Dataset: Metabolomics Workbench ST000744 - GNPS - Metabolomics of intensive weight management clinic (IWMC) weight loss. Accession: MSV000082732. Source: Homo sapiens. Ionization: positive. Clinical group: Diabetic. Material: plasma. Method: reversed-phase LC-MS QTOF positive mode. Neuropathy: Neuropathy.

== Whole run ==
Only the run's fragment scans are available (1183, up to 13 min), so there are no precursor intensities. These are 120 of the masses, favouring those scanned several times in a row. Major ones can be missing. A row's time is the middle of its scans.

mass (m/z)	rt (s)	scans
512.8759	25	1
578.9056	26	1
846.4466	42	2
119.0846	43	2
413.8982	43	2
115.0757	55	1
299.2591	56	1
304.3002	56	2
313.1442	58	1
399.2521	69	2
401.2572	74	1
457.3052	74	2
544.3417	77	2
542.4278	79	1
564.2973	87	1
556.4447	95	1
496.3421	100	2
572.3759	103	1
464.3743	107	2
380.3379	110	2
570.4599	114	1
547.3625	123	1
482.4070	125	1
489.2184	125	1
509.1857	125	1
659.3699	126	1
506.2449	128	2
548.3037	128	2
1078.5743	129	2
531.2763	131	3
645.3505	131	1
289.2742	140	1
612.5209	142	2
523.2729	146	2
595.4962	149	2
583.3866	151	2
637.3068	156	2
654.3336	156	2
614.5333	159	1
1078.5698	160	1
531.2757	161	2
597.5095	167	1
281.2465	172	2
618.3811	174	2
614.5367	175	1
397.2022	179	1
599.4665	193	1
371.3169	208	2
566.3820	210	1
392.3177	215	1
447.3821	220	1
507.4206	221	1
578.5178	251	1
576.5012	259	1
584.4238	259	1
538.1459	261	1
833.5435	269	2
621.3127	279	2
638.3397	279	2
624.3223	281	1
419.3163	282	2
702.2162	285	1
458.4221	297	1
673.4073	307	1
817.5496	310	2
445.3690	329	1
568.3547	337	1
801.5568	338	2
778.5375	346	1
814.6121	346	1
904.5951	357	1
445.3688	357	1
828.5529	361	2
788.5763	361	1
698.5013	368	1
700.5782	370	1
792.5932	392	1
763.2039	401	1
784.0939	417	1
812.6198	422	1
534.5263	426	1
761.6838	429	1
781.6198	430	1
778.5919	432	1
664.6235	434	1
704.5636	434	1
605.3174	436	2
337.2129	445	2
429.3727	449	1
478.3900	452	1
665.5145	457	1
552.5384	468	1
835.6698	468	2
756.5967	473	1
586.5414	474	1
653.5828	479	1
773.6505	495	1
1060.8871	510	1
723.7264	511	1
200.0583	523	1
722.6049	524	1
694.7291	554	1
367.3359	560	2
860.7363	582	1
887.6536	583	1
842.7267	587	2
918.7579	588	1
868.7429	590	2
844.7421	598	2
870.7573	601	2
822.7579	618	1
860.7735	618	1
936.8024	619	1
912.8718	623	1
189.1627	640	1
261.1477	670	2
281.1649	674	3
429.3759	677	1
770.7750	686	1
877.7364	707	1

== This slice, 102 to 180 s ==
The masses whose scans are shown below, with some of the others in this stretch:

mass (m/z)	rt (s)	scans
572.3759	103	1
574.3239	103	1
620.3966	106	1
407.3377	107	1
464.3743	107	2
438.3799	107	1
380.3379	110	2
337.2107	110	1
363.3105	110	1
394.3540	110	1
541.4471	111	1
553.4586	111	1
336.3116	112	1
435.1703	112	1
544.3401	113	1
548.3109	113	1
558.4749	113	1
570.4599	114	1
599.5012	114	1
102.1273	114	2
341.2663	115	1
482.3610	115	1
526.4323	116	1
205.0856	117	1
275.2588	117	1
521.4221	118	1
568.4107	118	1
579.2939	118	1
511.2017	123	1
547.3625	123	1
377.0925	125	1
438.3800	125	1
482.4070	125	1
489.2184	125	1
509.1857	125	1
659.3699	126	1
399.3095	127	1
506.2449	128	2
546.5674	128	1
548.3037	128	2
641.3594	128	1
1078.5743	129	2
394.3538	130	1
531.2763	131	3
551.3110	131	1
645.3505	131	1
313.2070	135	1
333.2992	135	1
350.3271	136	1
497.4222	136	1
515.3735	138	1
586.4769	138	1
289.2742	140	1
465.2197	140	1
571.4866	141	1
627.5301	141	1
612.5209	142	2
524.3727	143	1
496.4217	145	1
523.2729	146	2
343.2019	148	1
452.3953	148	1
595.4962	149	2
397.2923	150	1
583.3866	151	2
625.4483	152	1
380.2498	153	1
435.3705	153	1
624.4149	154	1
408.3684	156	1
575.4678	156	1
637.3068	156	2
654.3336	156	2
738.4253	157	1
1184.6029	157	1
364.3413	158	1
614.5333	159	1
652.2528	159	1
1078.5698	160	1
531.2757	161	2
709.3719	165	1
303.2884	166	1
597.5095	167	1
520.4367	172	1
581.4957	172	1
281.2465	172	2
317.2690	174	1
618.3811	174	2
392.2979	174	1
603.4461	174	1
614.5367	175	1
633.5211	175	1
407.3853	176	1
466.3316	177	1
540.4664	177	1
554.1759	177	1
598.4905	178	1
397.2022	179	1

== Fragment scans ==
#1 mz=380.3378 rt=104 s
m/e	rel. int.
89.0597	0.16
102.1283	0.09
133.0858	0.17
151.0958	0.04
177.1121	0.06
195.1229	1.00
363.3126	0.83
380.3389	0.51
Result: Likely 3,6,9,12-Tetraoxatetracosan-1-ol, CCCCCCCCCCCCOCCOCCOCCOCCO or a close isomer (C20H42O5, [M+NH4]+). Confidence 0.79.
Peaks:
  195.1229 C8H19O5+
  363.3126 C20H43O5+
  380.3389 C20H46NO5+ (precursor)

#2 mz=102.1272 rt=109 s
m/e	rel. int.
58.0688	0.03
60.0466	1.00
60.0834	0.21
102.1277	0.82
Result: Tentative composition C6H16N+.

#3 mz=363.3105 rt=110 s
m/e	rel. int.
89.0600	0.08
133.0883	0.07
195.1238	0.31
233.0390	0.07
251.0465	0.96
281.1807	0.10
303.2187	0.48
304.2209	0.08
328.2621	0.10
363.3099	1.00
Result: Comes out with scan 1, and together they fit one molecule, C20H42O5, as [M+NH4]+ there and [M+H]+ here. The ion is then C20H43O5+.

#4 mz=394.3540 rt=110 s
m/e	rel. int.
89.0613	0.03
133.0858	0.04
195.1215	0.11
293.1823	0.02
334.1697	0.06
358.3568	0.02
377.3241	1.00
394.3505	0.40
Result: C21H48NO5+; most likely C21H44O5 as [M+NH4]+. No structure assigned. Confidence 0.90. Class: Organooxygen compounds.
Peaks:
  195.1215 C8H19O5+
  377.3241 C21H45O5+
  394.3505 C21H48NO5+ (precursor)
Chance of each structure for C21H44O5 [M+NH4]+:
  25% 2-[2-[2-(2-tridecoxyethoxy)ethoxy]ethoxy]ethanol, CCCCCCCCCCCCCOCCOCCOCCOCCO
  3% 2-[2-[2-[2-(11-methyldodecoxy)ethoxy]ethoxy]ethoxy]ethanol, CC(C)CCCCCCCCCCOCCOCCOCCOCCO
  72% other

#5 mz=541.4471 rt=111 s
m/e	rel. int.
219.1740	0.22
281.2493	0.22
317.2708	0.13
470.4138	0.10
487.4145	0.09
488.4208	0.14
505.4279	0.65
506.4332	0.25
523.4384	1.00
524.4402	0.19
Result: Tentative composition C32H61O6+. This ion alone may not settle the call. Confidence 0.82.
Peaks:
  219.1740 C15H23O+
  487.4145 C32H55O3+
  488.4208 C32H56O3+•
  505.4279 C32H57O4+
  523.4384 C32H59O5+

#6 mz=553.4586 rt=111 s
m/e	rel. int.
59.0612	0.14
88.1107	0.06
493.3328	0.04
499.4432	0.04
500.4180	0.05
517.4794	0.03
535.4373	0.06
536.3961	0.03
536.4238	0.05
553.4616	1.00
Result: Neutral losses: HCl to 517.4794. By mass alone: 59.0612 C2H7N2+.

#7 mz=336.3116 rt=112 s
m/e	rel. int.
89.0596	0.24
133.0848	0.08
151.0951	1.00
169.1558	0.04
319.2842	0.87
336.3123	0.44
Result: Likely Triethylene Glycol Monododecyl Ether, CCCCCCCCCCCCOCCOCCOCCO or a close isomer (C18H38O4, [M+NH4]+). Confidence 0.80.
Peaks:
  151.0951 C6H15O4+
  319.2842 C18H39O4+
  336.3123 C18H42NO4+ (precursor)

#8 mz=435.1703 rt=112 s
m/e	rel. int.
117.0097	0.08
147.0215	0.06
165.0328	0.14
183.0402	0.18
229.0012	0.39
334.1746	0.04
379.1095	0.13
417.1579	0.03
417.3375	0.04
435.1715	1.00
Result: C19H33O7P2+; most likely C19H32O7P2 as [M+H]+. No structure assigned. Confidence 0.91.
Peaks:
  229.0012 C5H11O6P2+
  417.1579 C19H31O6P2+
  435.1715 C19H33O7P2+ (precursor)
Chance of each structure for C19H32O7P2 [M+H]+:
  20% CC(C)(C)c1ccc(OP2OCC(CO)(COP(O)O)CO2)c(C(C)(C)C)c1 (in silico)
  80% other

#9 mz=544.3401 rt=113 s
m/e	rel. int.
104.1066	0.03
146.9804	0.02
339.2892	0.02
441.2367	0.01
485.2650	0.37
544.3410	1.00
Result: Tentative composition C28H51NO7P+. Confidence 0.87. Class: Glycerophospholipids.
Peaks:
  104.1066 C5H14NO+
  339.2892 C21H39O3+
  485.2650 C25H42O7P+
  544.3410 C28H51NO7P+ (precursor)

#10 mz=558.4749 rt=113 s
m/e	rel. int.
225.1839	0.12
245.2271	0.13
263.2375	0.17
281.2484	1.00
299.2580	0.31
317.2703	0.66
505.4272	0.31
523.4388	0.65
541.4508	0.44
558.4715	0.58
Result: Tentative composition C32H64NO6+. Confidence 0.89.
Peaks:
  225.1839 C14H25O2+
  245.2271 C18H29+
  263.2375 C18H31O+
  281.2484 C18H33O2+
  299.2580 C18H35O3+
  317.2703 C18H37O4+
  505.4272 C32H57O4+
  558.4715 C32H64NO6+ (precursor)

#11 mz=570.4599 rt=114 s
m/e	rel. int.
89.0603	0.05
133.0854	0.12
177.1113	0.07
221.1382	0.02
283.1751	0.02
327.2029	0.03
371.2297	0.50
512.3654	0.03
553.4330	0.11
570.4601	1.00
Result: C29H64NO9+; most likely C29H60O9 as [M+NH4]+. No structure assigned. Confidence 0.96.
Peaks:
  89.0603 C4H9O2+
  133.0854 C6H13O3+
  177.1113 C8H17O4+
  221.1382 C10H21O5+
  327.2029 C14H31O8+
  371.2297 C16H35O9+
  553.4330 C29H61O9+
  570.4601 C29H64NO9+ (precursor)
Chance of each structure for C29H60O9 [M+NH4]+:
  23% CCCCCCCCCCCC(C)OCCOCCOCCOCCOCCOCCOCCOCCO
  6% CCCCCCCCCCCCCOCCOCCOCCOCCOCCOCCOCCOCCO
  3% CCCCCCC(CCCCCC)OCCOCCOCCOCCOCCOCCOCCOCCO (in silico)
  68% other

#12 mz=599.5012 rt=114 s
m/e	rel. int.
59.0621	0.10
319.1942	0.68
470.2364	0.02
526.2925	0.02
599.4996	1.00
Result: Tentative composition C34H67N2O6+. This ion alone may not settle the call.

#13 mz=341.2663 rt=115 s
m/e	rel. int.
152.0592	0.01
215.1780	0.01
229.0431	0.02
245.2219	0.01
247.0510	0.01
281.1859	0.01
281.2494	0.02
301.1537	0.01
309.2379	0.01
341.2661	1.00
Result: Elutes with scan 7, and together they fit one molecule, C18H38O4, as [M+NH4]+ there and [M+Na]+ here. So this ion is probably C18H38NaO4+.

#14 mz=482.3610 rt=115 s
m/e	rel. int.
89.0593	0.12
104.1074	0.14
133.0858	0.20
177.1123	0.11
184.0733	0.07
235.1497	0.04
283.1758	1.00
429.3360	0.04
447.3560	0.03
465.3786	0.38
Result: Tentative composition C24H53NO6P+.

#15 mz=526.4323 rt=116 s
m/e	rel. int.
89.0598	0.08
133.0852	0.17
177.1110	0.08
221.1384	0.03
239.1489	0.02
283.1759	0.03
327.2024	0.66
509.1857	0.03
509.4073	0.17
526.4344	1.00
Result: C27H60NO8+; most likely C27H56O8 as [M+NH4]+. No structure assigned. Confidence 0.92.
Peaks:
  283.1759 C12H27O7+
  327.2024 C14H31O8+
  509.4073 C27H57O8+
  526.4344 C27H60NO8+ (precursor)

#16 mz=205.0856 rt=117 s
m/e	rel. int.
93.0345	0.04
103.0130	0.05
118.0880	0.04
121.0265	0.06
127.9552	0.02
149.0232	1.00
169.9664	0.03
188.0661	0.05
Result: [M+H-H2O]+ of C12H14O4, probably Monobutyl phthalate, CCCCOC(=O)c1ccccc1C(=O)O. Confidence 0.77.
Peaks:
  149.0232 C8H5O3+ (*C(=O)c1ccccc1C(=O)O)
Chance of each structure for C12H14O4 [M+H-H2O]+:
  77% Monobutyl phthalate, CCCCOC(=O)c1ccccc1C(=O)O
  23% other

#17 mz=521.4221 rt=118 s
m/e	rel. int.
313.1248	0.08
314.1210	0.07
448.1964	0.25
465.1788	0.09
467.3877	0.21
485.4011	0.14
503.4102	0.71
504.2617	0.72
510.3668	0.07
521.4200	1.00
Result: C32H57O5+; most likely C32H56O5 as [M+H]+. No structure assigned.

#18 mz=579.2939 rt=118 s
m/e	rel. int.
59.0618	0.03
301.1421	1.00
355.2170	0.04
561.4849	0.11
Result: Composition C32H44NaO8+; not identified further. Confidence 0.96.

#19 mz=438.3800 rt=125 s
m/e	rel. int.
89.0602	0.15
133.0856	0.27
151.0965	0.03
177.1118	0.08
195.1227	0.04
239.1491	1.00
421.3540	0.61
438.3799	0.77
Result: C23H52NO6+; most likely C23H48O6 as [M+NH4]+. No structure assigned. Confidence 0.98. Class: Organooxygen compounds.
Peaks:
  195.1227 C8H19O5+
  239.1491 C10H23O6+
  421.3540 C23H49O6+
  438.3799 C23H52NO6+ (precursor)
Chance of each structure for C23H48O6 [M+NH4]+:
  20% 2-[2-[2-[2-(2-tridecoxyethoxy)ethoxy]ethoxy]ethoxy]ethanol, CCCCCCCCCCCCCOCCOCCOCCOCCOCCO
  8% CCCCCCCCCCCC(C)OCCOCCOCCOCCOCCO (in silico)
  3% CC(C)CC(C)CCCC(C)CCOCCOCCOCCOCCOCCO
  69% other

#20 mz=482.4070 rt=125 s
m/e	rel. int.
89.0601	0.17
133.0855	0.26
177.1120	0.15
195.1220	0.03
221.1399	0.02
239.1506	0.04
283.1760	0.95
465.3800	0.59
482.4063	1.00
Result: C25H56NO7+; most likely C25H52O7 as [M+NH4]+. No structure assigned. Confidence 0.94.
Peaks:
  283.1760 C12H27O7+
  465.3800 C25H53O7+
  482.4063 C25H56NO7+ (precursor)
Chance of each structure for C25H52O7 [M+NH4]+:
  22% CCCCCCCCCCCCCOCCOCCOCCOCCOCCOCCO
  10% CCCCCCCCCCCC(C)OCCOCCOCCOCCOCCOCCO (in silico)
  68% other

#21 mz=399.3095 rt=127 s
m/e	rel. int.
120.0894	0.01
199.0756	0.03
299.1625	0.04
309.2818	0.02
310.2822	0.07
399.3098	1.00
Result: Composition C21H44NaO5+; not identified further. This ion alone may not settle the call.

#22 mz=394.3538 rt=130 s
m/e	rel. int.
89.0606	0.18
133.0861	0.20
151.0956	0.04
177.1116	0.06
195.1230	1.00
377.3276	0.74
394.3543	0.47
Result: C21H48NO5+; most likely C21H44O5 as [M+NH4]+. No structure assigned. Confidence 0.95.
Peaks:
  151.0956 C6H15O4+
  195.1230 C8H19O5+
  377.3276 C21H45O5+
  394.3543 C21H48NO5+ (precursor)
Chance of each structure for C21H44O5 [M+NH4]+:
  26% 2-[2-[2-(2-tridecoxyethoxy)ethoxy]ethoxy]ethanol, CCCCCCCCCCCCCOCCOCCOCCOCCO
  3% 2-[2-[2-[2-(11-methyldodecoxy)ethoxy]ethoxy]ethoxy]ethanol, CC(C)CCCCCCCCCCOCCOCCOCCOCCO
  71% other

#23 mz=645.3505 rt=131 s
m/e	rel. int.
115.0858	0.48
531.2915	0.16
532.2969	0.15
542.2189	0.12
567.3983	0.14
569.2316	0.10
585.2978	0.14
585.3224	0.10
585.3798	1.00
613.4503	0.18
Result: By mass alone: 115.0858 C5H11N2O+.

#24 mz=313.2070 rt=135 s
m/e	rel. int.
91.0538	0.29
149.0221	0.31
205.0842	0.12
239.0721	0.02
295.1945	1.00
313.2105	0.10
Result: Neutral losses: H2O to 295.1945. By mass alone: 91.0538 C7H7+. Commonly read as 91.0538 (benzyl or tropylium), though other structures fit.

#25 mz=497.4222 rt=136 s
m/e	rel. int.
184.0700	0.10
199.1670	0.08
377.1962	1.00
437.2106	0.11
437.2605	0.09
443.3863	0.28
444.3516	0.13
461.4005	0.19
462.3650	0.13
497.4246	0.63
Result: Neutral losses: 2 H2O to 461.4005, 3 H2O to 443.3863.

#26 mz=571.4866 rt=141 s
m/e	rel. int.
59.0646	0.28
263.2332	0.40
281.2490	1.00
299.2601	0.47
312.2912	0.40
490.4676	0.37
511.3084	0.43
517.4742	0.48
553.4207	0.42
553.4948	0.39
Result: Unknown.

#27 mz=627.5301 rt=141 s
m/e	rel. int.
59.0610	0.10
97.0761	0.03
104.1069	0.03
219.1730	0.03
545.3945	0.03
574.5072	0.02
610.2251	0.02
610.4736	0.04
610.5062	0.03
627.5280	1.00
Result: By mass alone: 104.1069 C5H14NO+, 97.0761 C5H9N2+, 59.0610 C2H7N2+. Commonly read as 104.1069 (choline), though other structures fit.

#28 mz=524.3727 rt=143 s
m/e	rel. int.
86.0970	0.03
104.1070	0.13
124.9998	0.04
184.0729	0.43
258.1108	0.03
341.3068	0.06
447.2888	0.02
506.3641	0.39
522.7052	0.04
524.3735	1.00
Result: LPC 18:0, C26H54NO7P, [M+H]+; lysophosphatidylcholine by its class-specific fragments.
Peaks:
  86.0970 C5H12N+
  104.1070 C5H14NO+
  124.9998 C2H6O4P+
  184.0729 C5H15NO4P+
  447.2888 C23H44O6P+
  524.3735 C26H55NO7P+ (precursor)

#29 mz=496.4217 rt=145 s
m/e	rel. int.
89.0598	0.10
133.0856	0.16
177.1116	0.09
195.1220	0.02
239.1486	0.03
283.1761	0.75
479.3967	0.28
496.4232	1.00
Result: C26H58NO7+; most likely C26H54O7 as [M+NH4]+. No structure assigned. Confidence 0.99. Class: Organooxygen compounds.
Peaks:
  283.1761 C12H27O7+
  479.3967 C26H55O7+
  496.4232 C26H58NO7+ (precursor)

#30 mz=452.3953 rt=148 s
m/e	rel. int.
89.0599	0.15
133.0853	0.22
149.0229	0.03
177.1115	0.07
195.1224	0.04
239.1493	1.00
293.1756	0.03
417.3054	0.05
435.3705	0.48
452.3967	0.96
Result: C24H54NO6+; most likely C24H50O6 as [M+NH4]+. No structure assigned. Confidence 0.98.
Peaks:
  195.1224 C8H19O5+
  239.1493 C10H23O6+
  435.3705 C24H51O6+
  452.3967 C24H54NO6+ (precursor)
Chance of each structure for C24H50O6 [M+NH4]+:
  43% CCCCCCCCCCCCCCOCCOCCOCCOCCOCCO
  5% CCCCCCCCCCCCC(C)OCCOCCOCCOCCOCCO (in silico)
  52% other

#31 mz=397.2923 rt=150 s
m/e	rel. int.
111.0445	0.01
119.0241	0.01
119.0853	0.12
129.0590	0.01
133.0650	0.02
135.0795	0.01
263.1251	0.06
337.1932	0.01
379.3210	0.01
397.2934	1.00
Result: Tentative composition C21H42NaO5+. This ion alone may not settle the call. Confidence 0.67.
Peaks:
  111.0445 C6H7O2+
  119.0853 C9H11+
  133.0650 C9H9O+
  135.0795 C9H11O+
  397.2934 C21H42NaO5+ (precursor)

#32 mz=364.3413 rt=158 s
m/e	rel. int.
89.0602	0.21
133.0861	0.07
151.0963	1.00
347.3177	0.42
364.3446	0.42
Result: Likely 2-[2-(2-tetradecoxyethoxy)ethoxy]ethanol, CCCCCCCCCCCCCCOCCOCCOCCO or a close isomer (C20H42O4, [M+NH4]+). Confidence 0.72.
Peaks:
  151.0963 C6H15O4+
  364.3446 C20H46NO4+ (precursor)

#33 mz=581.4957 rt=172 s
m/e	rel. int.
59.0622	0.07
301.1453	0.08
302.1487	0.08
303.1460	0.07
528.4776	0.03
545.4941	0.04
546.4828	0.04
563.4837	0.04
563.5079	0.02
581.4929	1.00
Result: Neutral losses: H2O to 563.4837.

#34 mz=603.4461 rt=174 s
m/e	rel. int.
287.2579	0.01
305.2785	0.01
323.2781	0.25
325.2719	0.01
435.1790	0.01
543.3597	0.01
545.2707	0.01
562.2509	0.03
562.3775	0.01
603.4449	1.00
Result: Tentative composition C31H64NaO9+. This ion alone may not settle the call.

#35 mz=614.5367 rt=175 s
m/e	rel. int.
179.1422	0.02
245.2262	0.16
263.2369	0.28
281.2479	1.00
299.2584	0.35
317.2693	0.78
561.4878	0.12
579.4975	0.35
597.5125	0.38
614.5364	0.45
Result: C36H72NO6+; most likely C36H68O6 as [M+NH4]+. No structure assigned. Confidence 0.91.
Peaks:
  245.2262 C18H29+
  263.2369 C18H31O+
  281.2479 C18H33O2+
  299.2584 C18H35O3+
  317.2693 C18H37O4+
  561.4878 C36H65O4+
  579.4975 C36H67O5+
  614.5364 C36H72NO6+ (precursor)

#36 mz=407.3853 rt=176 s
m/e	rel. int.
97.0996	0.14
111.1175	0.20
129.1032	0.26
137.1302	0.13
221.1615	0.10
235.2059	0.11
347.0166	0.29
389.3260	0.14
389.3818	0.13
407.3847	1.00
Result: By mass alone: 111.1175 C8H15+.

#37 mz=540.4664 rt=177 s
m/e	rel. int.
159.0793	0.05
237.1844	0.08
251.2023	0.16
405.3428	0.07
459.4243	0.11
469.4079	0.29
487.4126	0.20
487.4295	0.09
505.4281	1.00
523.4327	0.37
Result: Tentative composition C32H62NO5+. Confidence 0.73.
Peaks:
  159.0793 C11H11O+
  237.1844 C15H25O2+
  487.4126 C32H55O3+
  505.4281 C32H57O4+
  523.4327 C32H59O5+

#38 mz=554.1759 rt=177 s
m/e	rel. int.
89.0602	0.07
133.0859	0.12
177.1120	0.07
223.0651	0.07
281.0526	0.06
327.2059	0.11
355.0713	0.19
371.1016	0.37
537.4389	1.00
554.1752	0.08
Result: Likely siloxane background ion. This scan alone may not settle the call. Confidence 0.93.

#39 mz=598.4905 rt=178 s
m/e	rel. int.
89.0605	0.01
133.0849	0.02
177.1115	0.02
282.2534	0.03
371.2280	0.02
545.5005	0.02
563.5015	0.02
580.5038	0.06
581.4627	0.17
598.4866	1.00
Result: [M+NH4]+ of C31H64O9; a weak lead is CCCCCCCCCCCCCCCOCCOCCOCCOCCOCCOCCOCCOCCO or something close to it. This scan alone may not settle the call. Confidence 0.51.
Peaks:
  371.2280 C16H35O9+
  581.4627 C31H65O9+
  598.4866 C31H68NO9+ (precursor)

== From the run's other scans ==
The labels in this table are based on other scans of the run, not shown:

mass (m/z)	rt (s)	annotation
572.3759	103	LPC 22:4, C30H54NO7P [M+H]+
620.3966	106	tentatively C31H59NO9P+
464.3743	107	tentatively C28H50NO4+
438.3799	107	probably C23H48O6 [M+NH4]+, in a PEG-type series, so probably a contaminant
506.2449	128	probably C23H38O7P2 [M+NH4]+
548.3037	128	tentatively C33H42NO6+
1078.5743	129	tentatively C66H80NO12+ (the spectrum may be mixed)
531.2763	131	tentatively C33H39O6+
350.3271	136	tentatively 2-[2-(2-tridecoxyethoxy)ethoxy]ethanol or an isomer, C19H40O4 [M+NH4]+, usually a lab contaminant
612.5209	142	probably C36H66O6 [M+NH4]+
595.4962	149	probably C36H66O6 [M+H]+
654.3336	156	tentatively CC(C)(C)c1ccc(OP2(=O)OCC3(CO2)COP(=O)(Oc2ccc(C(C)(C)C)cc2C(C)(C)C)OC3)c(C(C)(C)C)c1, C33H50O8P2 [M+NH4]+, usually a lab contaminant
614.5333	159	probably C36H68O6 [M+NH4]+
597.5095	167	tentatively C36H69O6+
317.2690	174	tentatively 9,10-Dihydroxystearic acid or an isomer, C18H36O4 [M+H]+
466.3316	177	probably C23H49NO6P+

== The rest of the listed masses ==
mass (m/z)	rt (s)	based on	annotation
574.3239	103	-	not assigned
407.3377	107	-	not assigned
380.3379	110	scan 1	likely 3,6,9,12-Tetraoxatetracosan-1-ol or an isomer, C20H42O5 [M+NH4]+, usually a lab contaminant
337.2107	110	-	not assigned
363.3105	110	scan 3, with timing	probably [M+H]+ of the molecule that gives 380.3379 (likely 3,6,9,12-Tetraoxatetracosan-1-ol or an isomer), usually a lab contaminant
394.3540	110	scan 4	probably C21H44O5 [M+NH4]+, in a PEG-type series, so probably a contaminant
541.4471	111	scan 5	tentatively C32H61O6+
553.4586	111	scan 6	not assigned
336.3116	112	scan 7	likely Triethylene Glycol Monododecyl Ether or an isomer, C18H38O4 [M+NH4]+, usually a lab contaminant
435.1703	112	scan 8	probably C19H32O7P2 [M+H]+
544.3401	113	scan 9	tentatively C28H51NO7P+
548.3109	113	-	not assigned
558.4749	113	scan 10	tentatively C32H64NO6+
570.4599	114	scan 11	probably C29H60O9 [M+NH4]+, in a PEG-type series, so probably a contaminant
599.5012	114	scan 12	tentatively C34H67N2O6+
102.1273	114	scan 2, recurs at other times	tentatively C6H16N+ (perhaps background, or a peak's tail)
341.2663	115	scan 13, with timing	probably [M+Na]+ of the molecule that gives 336.3116 (likely Triethylene Glycol Monododecyl Ether or an isomer), usually a lab contaminant
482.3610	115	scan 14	tentatively C24H53NO6P+
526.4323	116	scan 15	probably C27H56O8 [M+NH4]+, in a PEG-type series, so probably a contaminant
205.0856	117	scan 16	likely Monobutyl phthalate, C12H14O4 [M+H-H2O]+, usually a lab contaminant
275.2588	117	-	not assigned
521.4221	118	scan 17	probably C32H56O5 [M+H]+
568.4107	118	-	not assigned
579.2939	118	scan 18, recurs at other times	C32H44NaO8+ (perhaps background, or a peak's tail)
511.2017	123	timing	probably [M+Na]+ of the molecule that gives 506.2449 (C23H38O7P2)
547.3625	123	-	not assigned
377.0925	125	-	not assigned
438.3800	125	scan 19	probably C23H48O6 [M+NH4]+, in a PEG-type series, so probably a contaminant
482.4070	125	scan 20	probably C25H52O7 [M+NH4]+, in a PEG-type series, so probably a contaminant
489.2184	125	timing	probably [M+H]+ of the molecule that gives 506.2449 (C23H38O7P2)
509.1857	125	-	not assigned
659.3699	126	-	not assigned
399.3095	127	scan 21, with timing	probably [M+Na]+ of the molecule that gives 394.3538 (C21H44O5), in a PEG-type series, so probably a contaminant
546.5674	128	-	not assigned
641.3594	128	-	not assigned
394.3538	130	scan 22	probably C21H44O5 [M+NH4]+, in a PEG-type series, so probably a contaminant
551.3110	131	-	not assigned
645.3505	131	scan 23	not assigned
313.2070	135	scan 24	not assigned
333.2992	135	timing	probably [M+H]+ of the molecule that gives 350.3271 (tentatively 2-[2-(2-tridecoxyethoxy)ethoxy]ethanol or an isomer), usually a lab contaminant
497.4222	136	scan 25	not assigned
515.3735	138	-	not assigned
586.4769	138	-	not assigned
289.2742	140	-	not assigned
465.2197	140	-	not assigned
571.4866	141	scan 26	not assigned
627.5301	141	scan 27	not assigned
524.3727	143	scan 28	LPC 18:0, C26H54NO7P [M+H]+
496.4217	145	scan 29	probably C26H54O7 [M+NH4]+, in a PEG-type series, so probably a contaminant
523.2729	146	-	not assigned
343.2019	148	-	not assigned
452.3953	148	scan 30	probably C24H50O6 [M+NH4]+, in a PEG-type series, so probably a contaminant
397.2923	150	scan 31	tentatively C21H42NaO5+
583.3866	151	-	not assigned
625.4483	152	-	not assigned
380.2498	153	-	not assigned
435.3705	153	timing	probably [M+H]+ of the molecule that gives 452.3953 (C24H50O6), in a PEG-type series, so probably a contaminant
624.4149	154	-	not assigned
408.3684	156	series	probably an ethoxylated polymer, one of a series with steps of C2H4O
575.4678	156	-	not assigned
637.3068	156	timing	probably [M+H]+ of the molecule that gives 654.3336 (C33H50O8P2), usually a lab contaminant
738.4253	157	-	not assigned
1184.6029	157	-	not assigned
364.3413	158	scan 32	likely 2-[2-(2-tetradecoxyethoxy)ethoxy]ethanol or an isomer, C20H42O4 [M+NH4]+, usually a lab contaminant
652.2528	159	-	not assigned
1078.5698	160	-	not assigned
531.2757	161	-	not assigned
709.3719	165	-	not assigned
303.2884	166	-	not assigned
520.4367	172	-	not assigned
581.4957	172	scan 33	not assigned
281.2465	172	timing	probably [M+H-2H2O]+ of the molecule that gives 317.2690 (tentatively 9,10-Dihydroxystearic acid or an isomer)
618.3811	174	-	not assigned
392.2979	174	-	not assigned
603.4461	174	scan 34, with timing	probably [M+Na]+ of the molecule that gives 598.4905 (tentatively CCCCCCCCCCCCCCCOCCOCCOCCOCCOCCOCCOCCOCCO or an isomer), usually a lab contaminant
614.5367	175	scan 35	probably C36H68O6 [M+NH4]+
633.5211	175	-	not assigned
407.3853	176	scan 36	not assigned
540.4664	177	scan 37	tentatively C32H62NO5+
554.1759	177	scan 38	probably a siloxane background ion
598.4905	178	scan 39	tentatively CCCCCCCCCCCCCCCOCCOCCOCCOCCOCCOCCOCCOCCO or an isomer, C31H64O9 [M+NH4]+, usually a lab contaminant
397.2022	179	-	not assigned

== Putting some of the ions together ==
- At 110 s, 2 masses probably come from one molecule, likely 3,6,9,12-Tetraoxatetracosan-1-ol or an isomer (C20H42O5), usually a lab contaminant: 380.3379 [M+NH4]+ and 363.3105 [M+H]+.
- At 112 s, 2 masses probably come from one molecule, likely Triethylene Glycol Monododecyl Ether or an isomer (C18H38O4), usually a lab contaminant: 336.3116 [M+NH4]+ and 341.2663 [M+Na]+.
- At 128 s, 3 masses probably come from one molecule, C23H38O7P2: 506.2449 [M+NH4]+, 489.2184 [M+H]+ and 511.2017 [M+Na]+.
- At 130 s, 2 masses probably come from one molecule, C21H44O5, in a PEG-type series, so probably a contaminant: 394.3538 [M+NH4]+ and 399.3095 [M+Na]+.
- At 136 s, 2 masses probably come from one molecule, tentatively 2-[2-(2-tridecoxyethoxy)ethoxy]ethanol or an isomer (C19H40O4), usually a lab contaminant: 350.3271 [M+NH4]+ and 333.2992 [M+H]+.
- At 148 s, 2 masses probably come from one molecule, C24H50O6, in a PEG-type series, so probably a contaminant: 452.3953 [M+NH4]+ and 435.3705 [M+H]+.
- At 156 s, 2 masses probably come from one molecule, tentatively CC(C)(C)c1ccc(OP2(=O)OCC3(CO2)COP(=O)(Oc2ccc(C(C)(C)C)cc2C(C)(C)C)OC3)c(C(C)(C)C)c1 (C33H50O8P2), usually a lab contaminant: 654.3336 [M+NH4]+ and 637.3068 [M+H]+.
- At 174 s, 2 masses probably come from one molecule, tentatively 9,10-Dihydroxystearic acid or an isomer (C18H36O4): 317.2690 [M+H]+ and 281.2465 [M+H-2H2O]+.
- At 178 s, 2 masses probably come from one molecule, tentatively CCCCCCCCCCCCCCCOCCOCCOCCOCCOCCOCCOCCOCCO or an isomer (C31H64O9), usually a lab contaminant: 598.4905 [M+NH4]+ and 603.4461 [M+Na]+.